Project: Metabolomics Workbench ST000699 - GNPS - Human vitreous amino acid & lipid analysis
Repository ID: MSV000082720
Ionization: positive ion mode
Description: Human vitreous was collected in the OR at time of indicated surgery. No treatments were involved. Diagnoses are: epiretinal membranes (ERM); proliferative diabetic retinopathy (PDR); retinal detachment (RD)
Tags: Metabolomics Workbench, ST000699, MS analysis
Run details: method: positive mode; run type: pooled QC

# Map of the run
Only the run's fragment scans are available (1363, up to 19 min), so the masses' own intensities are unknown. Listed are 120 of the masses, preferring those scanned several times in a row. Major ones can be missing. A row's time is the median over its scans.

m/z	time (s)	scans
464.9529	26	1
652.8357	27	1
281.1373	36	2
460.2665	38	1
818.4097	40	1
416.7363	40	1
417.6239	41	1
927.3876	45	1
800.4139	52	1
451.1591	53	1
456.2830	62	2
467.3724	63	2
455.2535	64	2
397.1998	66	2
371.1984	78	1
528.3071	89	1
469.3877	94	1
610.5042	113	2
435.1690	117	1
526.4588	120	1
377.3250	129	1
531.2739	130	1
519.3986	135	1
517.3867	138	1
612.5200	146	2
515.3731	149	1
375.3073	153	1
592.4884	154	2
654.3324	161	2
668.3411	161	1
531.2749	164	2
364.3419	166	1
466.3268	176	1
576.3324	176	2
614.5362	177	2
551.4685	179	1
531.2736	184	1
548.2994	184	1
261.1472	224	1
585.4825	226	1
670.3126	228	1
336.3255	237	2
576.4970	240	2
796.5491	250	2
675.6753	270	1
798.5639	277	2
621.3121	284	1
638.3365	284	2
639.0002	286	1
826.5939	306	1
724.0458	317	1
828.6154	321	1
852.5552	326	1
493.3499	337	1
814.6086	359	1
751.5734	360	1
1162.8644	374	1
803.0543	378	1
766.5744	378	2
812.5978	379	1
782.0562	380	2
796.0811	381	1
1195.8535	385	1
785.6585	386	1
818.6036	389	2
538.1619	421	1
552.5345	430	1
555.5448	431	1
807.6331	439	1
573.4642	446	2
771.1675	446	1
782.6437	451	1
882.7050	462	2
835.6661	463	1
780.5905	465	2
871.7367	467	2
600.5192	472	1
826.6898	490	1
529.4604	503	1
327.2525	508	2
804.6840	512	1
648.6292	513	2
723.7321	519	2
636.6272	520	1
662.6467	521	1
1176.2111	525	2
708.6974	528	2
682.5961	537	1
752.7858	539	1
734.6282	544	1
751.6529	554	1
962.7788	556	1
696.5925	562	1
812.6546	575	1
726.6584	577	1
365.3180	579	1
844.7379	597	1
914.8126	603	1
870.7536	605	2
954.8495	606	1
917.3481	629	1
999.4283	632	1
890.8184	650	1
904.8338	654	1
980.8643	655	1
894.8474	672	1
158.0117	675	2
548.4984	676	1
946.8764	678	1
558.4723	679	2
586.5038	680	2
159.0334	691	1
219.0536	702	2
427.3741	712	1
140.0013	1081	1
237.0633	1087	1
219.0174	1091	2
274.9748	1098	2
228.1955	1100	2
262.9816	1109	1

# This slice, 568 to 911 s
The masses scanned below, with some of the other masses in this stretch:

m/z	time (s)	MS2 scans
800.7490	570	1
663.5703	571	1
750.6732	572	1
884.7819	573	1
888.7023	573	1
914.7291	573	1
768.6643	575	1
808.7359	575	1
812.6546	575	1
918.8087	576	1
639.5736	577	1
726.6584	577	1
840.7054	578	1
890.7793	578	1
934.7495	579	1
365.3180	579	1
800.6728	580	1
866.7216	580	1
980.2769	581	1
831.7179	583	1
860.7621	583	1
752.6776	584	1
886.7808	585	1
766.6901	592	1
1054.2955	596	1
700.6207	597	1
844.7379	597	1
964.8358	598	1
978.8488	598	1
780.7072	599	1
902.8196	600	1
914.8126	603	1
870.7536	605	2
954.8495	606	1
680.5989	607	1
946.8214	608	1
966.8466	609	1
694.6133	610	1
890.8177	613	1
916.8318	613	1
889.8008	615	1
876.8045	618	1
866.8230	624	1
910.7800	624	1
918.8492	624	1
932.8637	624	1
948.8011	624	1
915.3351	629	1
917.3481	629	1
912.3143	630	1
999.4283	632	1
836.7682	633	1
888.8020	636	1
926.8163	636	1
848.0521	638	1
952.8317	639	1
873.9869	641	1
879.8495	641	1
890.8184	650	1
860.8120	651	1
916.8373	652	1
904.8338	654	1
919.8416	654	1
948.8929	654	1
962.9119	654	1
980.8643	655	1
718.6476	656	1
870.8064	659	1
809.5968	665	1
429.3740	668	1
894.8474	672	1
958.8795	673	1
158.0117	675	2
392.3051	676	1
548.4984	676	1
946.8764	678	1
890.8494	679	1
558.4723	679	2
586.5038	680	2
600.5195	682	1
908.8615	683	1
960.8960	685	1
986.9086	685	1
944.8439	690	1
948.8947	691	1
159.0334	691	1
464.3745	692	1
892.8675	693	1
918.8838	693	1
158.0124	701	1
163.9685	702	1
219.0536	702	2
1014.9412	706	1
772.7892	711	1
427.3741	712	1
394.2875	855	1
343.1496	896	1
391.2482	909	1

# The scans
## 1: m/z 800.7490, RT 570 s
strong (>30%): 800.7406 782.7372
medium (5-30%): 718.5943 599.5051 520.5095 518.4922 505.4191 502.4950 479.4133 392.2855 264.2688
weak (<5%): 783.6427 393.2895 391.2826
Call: Ion C52H98NO4+, likely [M+H]+ of C52H97NO4; structure open.
Annotated peaks:
  264.2688: C18H34N+
  391.2826: C24H39O4+
  479.4133: C30H55O4+
  518.4922: C34H64NO2+
  520.5095: C34H66NO2+
  782.7372: C52H96NO3+ (H2O lost)
  800.7406: C52H98NO4+ precursor
Ranked candidates for C52H97NO4 [M+H]+:
  0.18 CCCCCC=CCC=CCCCCCCCC(=O)OCC(NC(=O)CCCCCCCCCCCCCCC)C(O)C=CCCCCCCCCCCCCC (in silico)
  0.82 not listed

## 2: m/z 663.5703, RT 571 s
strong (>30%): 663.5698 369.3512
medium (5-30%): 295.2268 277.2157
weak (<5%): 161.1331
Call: Ion C45H75O3+, likely [M+H]+ of C45H74O3; structure open. Likely class: Steroids and steroid derivatives.
Annotated peaks:
  277.2157: C18H29O2+
  295.2268: C18H31O3+
  369.3512: C27H45+
  663.5698: C45H75O3+ precursor
Ranked candidates for C45H74O3 [M+H]+:
  0.14 CCCCCc1oc(CCCCCCC(=O)OC2CCC3(C)C(=CCC4C3CCC3(C)C(C(C)CCCC(C)C)CCC43)C2)c(C)c1C
  0.86 not listed

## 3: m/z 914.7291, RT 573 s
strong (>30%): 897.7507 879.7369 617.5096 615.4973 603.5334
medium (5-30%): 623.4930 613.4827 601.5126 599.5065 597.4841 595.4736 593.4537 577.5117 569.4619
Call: Not annotated.

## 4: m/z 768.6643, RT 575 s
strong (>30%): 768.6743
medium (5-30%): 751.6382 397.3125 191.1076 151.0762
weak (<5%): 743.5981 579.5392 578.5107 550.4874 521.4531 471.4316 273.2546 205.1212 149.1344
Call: Neutral losses: NH3 to 751.6382.

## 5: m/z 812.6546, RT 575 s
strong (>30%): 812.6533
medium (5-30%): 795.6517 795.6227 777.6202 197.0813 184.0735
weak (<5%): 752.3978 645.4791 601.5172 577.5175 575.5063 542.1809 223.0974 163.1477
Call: The ion is best explained as C47H91NO7P+.
Annotated peaks:
  163.1477: C12H19+
  184.0735: C5H15NO4P+
  197.0813: C10H13O4+
  223.0974: C12H15O4+
  575.5063: C37H67O4+
  577.5175: C37H69O4+
  601.5172: C39H69O4+
  777.6202: C47H86O6P+ (H2O + NH3 lost)
  795.6227: C47H88O7P+ (NH3 lost)
  795.6517: C47H90NO6P+•
  812.6533: C47H91NO7P+ precursor

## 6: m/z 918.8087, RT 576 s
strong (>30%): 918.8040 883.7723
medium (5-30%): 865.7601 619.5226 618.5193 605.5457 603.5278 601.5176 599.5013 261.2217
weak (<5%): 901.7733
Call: Neutral losses: H2O + NH3 to 883.7723. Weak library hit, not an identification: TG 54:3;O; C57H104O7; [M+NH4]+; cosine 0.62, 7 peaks. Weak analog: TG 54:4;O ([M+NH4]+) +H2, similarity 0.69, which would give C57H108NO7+.

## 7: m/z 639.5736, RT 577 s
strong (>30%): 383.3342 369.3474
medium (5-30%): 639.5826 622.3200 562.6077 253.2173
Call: Tentative composition C43H75O3+. Another ion of the same compound would help confirm this.

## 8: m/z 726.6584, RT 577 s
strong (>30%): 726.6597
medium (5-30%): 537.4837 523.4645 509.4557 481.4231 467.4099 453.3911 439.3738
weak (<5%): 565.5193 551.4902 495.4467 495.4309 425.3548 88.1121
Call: Lipid: TG 41:0 (C44H84O6, [M+NH4]+).
Annotated peaks:
  88.1121: C5H14N+
  467.4099: C29H55O4+
  481.4231: C30H57O4+
  509.4557: C32H61O4+
  565.5193: C36H69O4+ (C8H19NO2 lost)
  726.6597: C44H88NO6+ precursor

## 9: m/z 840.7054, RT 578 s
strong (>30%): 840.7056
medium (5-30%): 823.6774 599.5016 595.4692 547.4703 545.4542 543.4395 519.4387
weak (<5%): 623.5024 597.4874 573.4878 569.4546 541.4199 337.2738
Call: [M+NH4]+ of TG 50:6, C53H90O6 (rule-based lipid annotation).
Annotated peaks:
  337.2738: C21H37O3+
  519.4387: C33H59O4+
  543.4395: C35H59O4+
  545.4542: C35H61O4+
  547.4703: C35H63O4+
  569.4546: C37H61O4+
  573.4878: C37H65O4+
  595.4692: C39H63O4+
  597.4874: C39H65O4+
  599.5016: C39H67O4+
  623.5024: C41H67O4+
  823.6774: C53H91O6+ (NH3 lost)
  840.7056: C53H94NO6+ precursor

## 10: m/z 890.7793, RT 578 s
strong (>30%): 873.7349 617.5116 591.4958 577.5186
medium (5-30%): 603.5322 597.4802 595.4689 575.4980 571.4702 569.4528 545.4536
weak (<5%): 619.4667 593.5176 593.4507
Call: Ion C55H104NO7+, likely [M+NH4]+ of C55H100O7; structure open. Likely class: Glycerolipids.
Annotated peaks:
  545.4536: C35H61O4+
  577.5186: C37H69O4+
  591.4958: C37H67O5+
  593.5176: C37H69O5+
  603.5322: C39H71O4+
  617.5116: C39H69O5+

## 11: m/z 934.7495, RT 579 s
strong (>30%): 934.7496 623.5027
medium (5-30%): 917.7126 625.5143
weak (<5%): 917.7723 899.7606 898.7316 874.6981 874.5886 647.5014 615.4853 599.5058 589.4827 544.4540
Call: Tentative composition C59H100NO7+.
Annotated peaks:
  589.4827: C37H65O5+
  599.5058: C39H67O4+
  623.5027: C41H67O4+
  647.5014: C43H67O4+
  874.6981: C56H92NO6+ (C3H8O lost)
  898.7316: C59H96NO5+ (2 H2O lost)
  934.7496: C59H100NO7+ precursor

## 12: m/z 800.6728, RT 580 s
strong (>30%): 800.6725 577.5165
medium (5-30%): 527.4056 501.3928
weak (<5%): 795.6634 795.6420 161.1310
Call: Tentative composition C48H91NNaO6+. Another ion of the same compound would help confirm this.
Annotated peaks:
  501.3928: C30H54NaO4+
  527.4056: C32H56NaO4+
  800.6725: C48H91NNaO6+ precursor

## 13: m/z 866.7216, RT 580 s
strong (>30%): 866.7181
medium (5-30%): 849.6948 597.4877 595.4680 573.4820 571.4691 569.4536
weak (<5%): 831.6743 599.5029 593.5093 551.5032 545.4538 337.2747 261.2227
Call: triacylglycerol; TG 52:7; C55H92O6; [M+NH4]+.
Annotated peaks:
  261.2227: C18H29O+
  337.2747: C21H37O3+
  545.4538: C35H61O4+
  551.5032: C35H67O4+
  569.4536: C37H61O4+
  571.4691: C37H63O4+
  597.4877: C39H65O4+
  599.5029: C39H67O4+
  849.6948: C55H93O6+ (NH3 lost)
  866.7181: C55H96NO6+ precursor

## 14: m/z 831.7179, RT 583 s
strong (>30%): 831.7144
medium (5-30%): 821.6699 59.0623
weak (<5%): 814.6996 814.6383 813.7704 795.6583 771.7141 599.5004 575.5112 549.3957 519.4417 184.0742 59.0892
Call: Composition C51H95N2O6+; not identified further. Another ion of the same compound would help confirm this.

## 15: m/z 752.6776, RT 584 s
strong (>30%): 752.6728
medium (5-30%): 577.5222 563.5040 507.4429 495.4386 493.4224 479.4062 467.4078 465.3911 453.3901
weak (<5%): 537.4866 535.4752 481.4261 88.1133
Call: Composition C46H90NO6+; not identified further. Likely class: Glycerolipids.
Annotated peaks:
  465.3911: C29H53O4+
  467.4078: C29H55O4+
  481.4261: C30H57O4+
  493.4224: C31H57O4+
  495.4386: C31H59O4+
  507.4429: C32H59O4+
  535.4752: C34H63O4+
  537.4866: C34H65O4+
  563.5040: C36H67O4+ (C10H23NO2 lost)
  577.5222: C37H69O4+ (C9H21NO2 lost)
  752.6728: C46H90NO6+ precursor

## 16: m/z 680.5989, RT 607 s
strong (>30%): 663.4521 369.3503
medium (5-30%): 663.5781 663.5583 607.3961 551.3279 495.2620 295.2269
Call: Ion C45H78NO3+, likely [M+NH4]+ of C45H74O3; structure open. Likely class: Steroids and steroid derivatives.
Annotated peaks:
  295.2269: C18H31O3+
  369.3503: C27H45+

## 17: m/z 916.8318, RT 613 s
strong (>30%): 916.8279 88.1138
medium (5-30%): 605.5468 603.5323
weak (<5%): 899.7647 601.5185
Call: Composition C58H110NO6+; not identified further. This scan alone may not settle the call.

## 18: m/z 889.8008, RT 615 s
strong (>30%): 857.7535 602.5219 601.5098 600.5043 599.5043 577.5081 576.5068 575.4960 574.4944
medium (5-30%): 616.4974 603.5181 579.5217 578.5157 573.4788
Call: Tentative composition C60H105O4+.

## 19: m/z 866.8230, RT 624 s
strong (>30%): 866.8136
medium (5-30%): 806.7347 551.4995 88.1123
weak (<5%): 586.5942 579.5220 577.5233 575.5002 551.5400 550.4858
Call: Tentative composition C54H108NO6+.
Annotated peaks:
  551.5400: C36H71O3+
  866.8136: C54H108NO6+ precursor

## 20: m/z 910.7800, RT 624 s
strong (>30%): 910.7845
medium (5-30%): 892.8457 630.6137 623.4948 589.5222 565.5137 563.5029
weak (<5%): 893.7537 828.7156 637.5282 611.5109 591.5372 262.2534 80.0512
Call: Composition C58H104NO6+; not identified further. Likely class: Glycerolipids.
Annotated peaks:
  262.2534: C18H32N+
  563.5029: C36H67O4+
  591.5372: C38H71O4+
  623.4948: C40H65NO4+•
  630.6137: C46H78+•
  637.5282: C38H71NO6+•
  828.7156: C53H96O6+•
  910.7845: C58H104NO6+ precursor

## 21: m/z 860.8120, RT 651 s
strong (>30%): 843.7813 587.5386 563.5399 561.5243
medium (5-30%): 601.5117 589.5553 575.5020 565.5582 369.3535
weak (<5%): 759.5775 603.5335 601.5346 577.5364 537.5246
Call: Ion C55H106NO5+, likely [M+NH4]+ of C55H102O5; structure open. Likely class: Glycerolipids.
Annotated peaks:
  369.3535: C27H45+
  561.5243: C37H69O3+
  563.5399: C37H71O3+
  565.5582: C37H73O3+
  575.5020: C37H67O4+
  587.5386: C39H71O3+
  589.5553: C39H73O3+
  843.7813: C55H103O5+ (NH3 lost)

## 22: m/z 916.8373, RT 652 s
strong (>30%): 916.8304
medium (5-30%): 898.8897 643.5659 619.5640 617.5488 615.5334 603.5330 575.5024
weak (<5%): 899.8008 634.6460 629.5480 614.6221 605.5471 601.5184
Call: triacylglycerol; TG 55:3; C58H106O6; [M+NH4]+. Only the total of carbons and double bonds is known.
Annotated peaks:
  575.5024: C37H67O4+
  601.5184: C39H69O4+
  603.5330: C39H71O4+
  605.5471: C39H73O4+
  614.6221: C42H80NO+
  615.5334: C40H71O4+
  617.5488: C40H73O4+
  619.5640: C40H75O4+
  629.5480: C41H73O4+
  634.6460: C42H84NO2+
  643.5659: C42H75O4+
  899.8008: C58H107O6+ (NH3 lost)
  916.8304: C58H110NO6+ precursor

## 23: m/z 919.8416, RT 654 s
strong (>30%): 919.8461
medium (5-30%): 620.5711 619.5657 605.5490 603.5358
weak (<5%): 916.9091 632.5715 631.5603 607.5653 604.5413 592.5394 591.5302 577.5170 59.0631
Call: Composition C57H111N2O6+; not identified further. Another ion of the same compound would help confirm this.
Annotated peaks:
  591.5302: C33H71N2O6+
  603.5358: C39H71O4+
  607.5653: C39H75O4+
  631.5603: C36H75N2O6+
  919.8461: C57H111N2O6+ precursor

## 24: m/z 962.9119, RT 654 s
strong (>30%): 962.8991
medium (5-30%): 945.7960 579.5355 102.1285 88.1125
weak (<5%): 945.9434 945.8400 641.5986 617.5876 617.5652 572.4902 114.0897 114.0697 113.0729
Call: Composition C61H120NO6+; not identified further. Likely class: Glycerolipids.
Annotated peaks:
  572.4902: C33H66NO6+
  579.5355: C37H71O4+
  617.5876: C41H77O3+

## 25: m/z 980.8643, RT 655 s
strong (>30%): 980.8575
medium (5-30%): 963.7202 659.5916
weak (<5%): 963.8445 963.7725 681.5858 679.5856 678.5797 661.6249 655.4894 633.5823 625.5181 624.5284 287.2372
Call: [M+NH4]+ of TG 60:6, C63H110O6 (rule-based lipid annotation).
Annotated peaks:
  287.2372: C20H31O+
  625.5181: C41H69O4+
  633.5823: C41H77O4+
  655.4894: C41H67O6+
  661.6249: C47H81O+
  679.5856: C42H79O6+
  681.5858: C45H77O4+
  963.8445: C63H111O6+ (NH3 lost)
  980.8575: C63H114NO6+ precursor

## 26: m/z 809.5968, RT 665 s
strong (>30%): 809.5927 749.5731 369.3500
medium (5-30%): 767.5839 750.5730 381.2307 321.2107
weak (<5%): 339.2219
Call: Neutral losses: C2H2O to 767.5839, C2H4O2 to 749.5731.

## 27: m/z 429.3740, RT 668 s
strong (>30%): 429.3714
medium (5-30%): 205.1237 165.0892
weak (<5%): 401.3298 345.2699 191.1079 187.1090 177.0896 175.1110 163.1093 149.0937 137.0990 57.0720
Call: Tentative composition C29H49O2+. This spectrum alone may not be enough to confirm it.

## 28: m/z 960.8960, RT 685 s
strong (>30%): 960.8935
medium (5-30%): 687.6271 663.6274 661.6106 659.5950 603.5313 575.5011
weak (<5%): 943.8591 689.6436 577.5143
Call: triacylglycerol; TG 58:2; C61H114O6; [M+NH4]+.
Annotated peaks:
  575.5011: C37H67O4+
  603.5313: C39H71O4+
  659.5950: C43H79O4+
  661.6106: C43H81O4+
  663.6274: C43H83O4+
  687.6271: C45H83O4+
  689.6436: C45H85O4+
  960.8935: C61H118NO6+ precursor

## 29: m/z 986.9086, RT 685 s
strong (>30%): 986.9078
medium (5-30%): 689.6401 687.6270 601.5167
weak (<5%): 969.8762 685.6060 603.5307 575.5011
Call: [M+NH4]+ of TG 60:3, C63H116O6 (rule-based lipid annotation).
Annotated peaks:
  601.5167: C39H69O4+
  687.6270: C45H83O4+
  689.6401: C45H85O4+
  986.9078: C63H120NO6+ precursor

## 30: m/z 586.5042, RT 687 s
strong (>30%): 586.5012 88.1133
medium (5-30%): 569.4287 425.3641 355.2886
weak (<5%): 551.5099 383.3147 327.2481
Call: Composition C34H68NO6+; not identified further. Likely class: Glycerolipids.
Annotated peaks:
  383.3147: C23H43O4+
  425.3641: C26H49O4+ (C8H19NO2 lost)
  586.5012: C34H68NO6+ precursor

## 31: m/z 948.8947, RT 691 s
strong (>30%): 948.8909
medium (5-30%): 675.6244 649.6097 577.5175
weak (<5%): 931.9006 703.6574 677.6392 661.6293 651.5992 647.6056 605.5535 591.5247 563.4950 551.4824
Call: Lipid: TG 57:1 (C60H114O6, [M+NH4]+). Only the total of carbons and double bonds is known.
Annotated peaks:
  563.4950: C35H65NO4+•
  577.5175: C37H69O4+
  591.5247: C37H69NO4+•
  605.5535: C39H73O4+
  649.6097: C42H81O4+
  703.6574: C46H87O4+
  948.8909: C60H118NO6+ precursor

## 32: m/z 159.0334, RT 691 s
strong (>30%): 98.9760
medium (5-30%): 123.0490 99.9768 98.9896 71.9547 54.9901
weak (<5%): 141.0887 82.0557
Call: Likely inorganic or metal-containing ion.

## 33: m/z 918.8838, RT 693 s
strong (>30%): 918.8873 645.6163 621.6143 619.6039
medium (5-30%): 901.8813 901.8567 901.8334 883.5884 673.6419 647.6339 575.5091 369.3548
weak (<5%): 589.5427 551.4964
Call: Tentative composition C59H116NO5+.
Annotated peaks:
  619.6039: C41H79O3+
  621.6143: C41H81O3+
  645.6163: C43H81O3+
  647.6339: C43H83O3+
  673.6419: C44H83NO3+•
  901.8567: C59H113O5+ (NH3 lost)
  918.8873: C59H116NO5+ precursor

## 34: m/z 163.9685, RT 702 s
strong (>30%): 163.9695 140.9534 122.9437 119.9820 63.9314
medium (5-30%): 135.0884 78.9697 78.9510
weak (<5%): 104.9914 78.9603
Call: Likely inorganic or metal-containing ion.

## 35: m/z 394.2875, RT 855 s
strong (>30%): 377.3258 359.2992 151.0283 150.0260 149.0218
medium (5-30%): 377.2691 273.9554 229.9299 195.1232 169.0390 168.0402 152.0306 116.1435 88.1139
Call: Fragments with one fitting formula: 116.1435 C7H18N+.

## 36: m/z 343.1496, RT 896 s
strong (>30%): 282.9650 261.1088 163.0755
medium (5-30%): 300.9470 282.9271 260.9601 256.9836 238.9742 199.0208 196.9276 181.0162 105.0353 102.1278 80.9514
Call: Fragments with one fitting formula: 102.1278 C6H16N+.

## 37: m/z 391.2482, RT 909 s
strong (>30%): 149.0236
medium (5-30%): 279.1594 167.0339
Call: Tentative formulas, best first: C23H35O5+ 0.70. The first would be C23H34O5 as [M+H]+. If C23H35O5+: peaks explained: 279.1594 C16H23O4+, 167.0339 C8H7O4+, 149.0236 C8H5O3+.

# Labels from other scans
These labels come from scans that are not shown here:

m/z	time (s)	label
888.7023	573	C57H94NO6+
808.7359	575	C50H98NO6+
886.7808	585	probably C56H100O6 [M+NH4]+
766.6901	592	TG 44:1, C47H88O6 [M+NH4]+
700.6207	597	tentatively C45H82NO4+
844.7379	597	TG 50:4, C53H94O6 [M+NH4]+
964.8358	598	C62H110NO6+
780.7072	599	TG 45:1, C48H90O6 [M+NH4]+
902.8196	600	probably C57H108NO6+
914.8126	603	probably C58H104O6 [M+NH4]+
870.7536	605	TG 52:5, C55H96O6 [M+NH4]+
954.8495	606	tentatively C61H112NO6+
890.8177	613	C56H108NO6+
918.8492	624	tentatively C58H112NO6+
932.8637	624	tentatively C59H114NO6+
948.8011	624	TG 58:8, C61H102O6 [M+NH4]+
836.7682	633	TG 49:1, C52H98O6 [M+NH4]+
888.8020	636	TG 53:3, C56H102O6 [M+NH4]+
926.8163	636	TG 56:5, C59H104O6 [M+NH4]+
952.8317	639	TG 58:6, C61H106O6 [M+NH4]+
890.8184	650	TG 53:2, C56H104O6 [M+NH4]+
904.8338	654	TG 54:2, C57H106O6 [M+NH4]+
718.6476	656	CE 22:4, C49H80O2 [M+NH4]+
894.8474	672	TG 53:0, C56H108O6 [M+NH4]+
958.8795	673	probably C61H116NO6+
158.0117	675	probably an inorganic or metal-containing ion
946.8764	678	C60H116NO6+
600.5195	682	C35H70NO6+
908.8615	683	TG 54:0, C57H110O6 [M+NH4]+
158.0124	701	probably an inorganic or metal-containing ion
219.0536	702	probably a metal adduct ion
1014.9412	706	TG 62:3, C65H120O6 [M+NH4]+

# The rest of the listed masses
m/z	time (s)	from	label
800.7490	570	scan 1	probably C52H97NO4 [M+H]+
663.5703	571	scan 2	probably C45H74O3 [M+H]+
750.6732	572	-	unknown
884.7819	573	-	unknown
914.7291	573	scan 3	unknown
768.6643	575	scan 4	unknown
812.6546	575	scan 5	C47H91NO7P+
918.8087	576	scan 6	unknown
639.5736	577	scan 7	tentatively C43H75O3+
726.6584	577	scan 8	TG 41:0, C44H84O6 [M+NH4]+
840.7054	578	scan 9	TG 50:6, C53H90O6 [M+NH4]+
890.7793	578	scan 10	probably C55H100O7 [M+NH4]+
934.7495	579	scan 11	tentatively C59H100NO7+
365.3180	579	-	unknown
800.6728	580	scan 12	tentatively C48H91NNaO6+
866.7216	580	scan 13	TG 52:7, C55H92O6 [M+NH4]+
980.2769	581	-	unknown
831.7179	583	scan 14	probably C51H95N2O6+
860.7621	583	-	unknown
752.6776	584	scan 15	C46H90NO6+
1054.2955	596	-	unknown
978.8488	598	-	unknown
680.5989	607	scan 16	probably C45H74O3 [M+NH4]+
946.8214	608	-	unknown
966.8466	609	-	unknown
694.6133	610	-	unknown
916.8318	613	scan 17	probably C58H110NO6+
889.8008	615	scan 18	tentatively C60H105O4+
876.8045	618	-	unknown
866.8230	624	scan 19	tentatively C54H108NO6+
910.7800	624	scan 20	C58H104NO6+
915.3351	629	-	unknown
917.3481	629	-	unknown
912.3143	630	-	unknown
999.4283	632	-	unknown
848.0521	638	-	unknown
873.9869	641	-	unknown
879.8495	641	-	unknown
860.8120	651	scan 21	probably C55H102O5 [M+NH4]+
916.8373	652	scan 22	TG 55:3, C58H106O6 [M+NH4]+
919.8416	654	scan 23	probably C57H111N2O6+
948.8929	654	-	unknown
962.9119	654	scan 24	C61H120NO6+
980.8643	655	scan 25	TG 60:6, C63H110O6 [M+NH4]+
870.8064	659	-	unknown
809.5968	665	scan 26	unknown
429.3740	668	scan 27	tentatively C29H49O2+
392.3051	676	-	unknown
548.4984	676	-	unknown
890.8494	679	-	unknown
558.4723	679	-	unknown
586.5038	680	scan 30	C34H68NO6+
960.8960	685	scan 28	TG 58:2, C61H114O6 [M+NH4]+
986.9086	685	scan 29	TG 60:3, C63H116O6 [M+NH4]+
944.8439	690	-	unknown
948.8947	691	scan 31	TG 57:1, C60H114O6 [M+NH4]+
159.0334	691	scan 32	probably an inorganic or metal-containing ion
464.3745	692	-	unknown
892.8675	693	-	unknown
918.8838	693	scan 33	tentatively C59H116NO5+
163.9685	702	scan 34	probably an inorganic or metal-containing ion
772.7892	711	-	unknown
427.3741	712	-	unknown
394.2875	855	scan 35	unknown
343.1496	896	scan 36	unknown
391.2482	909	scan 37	unknown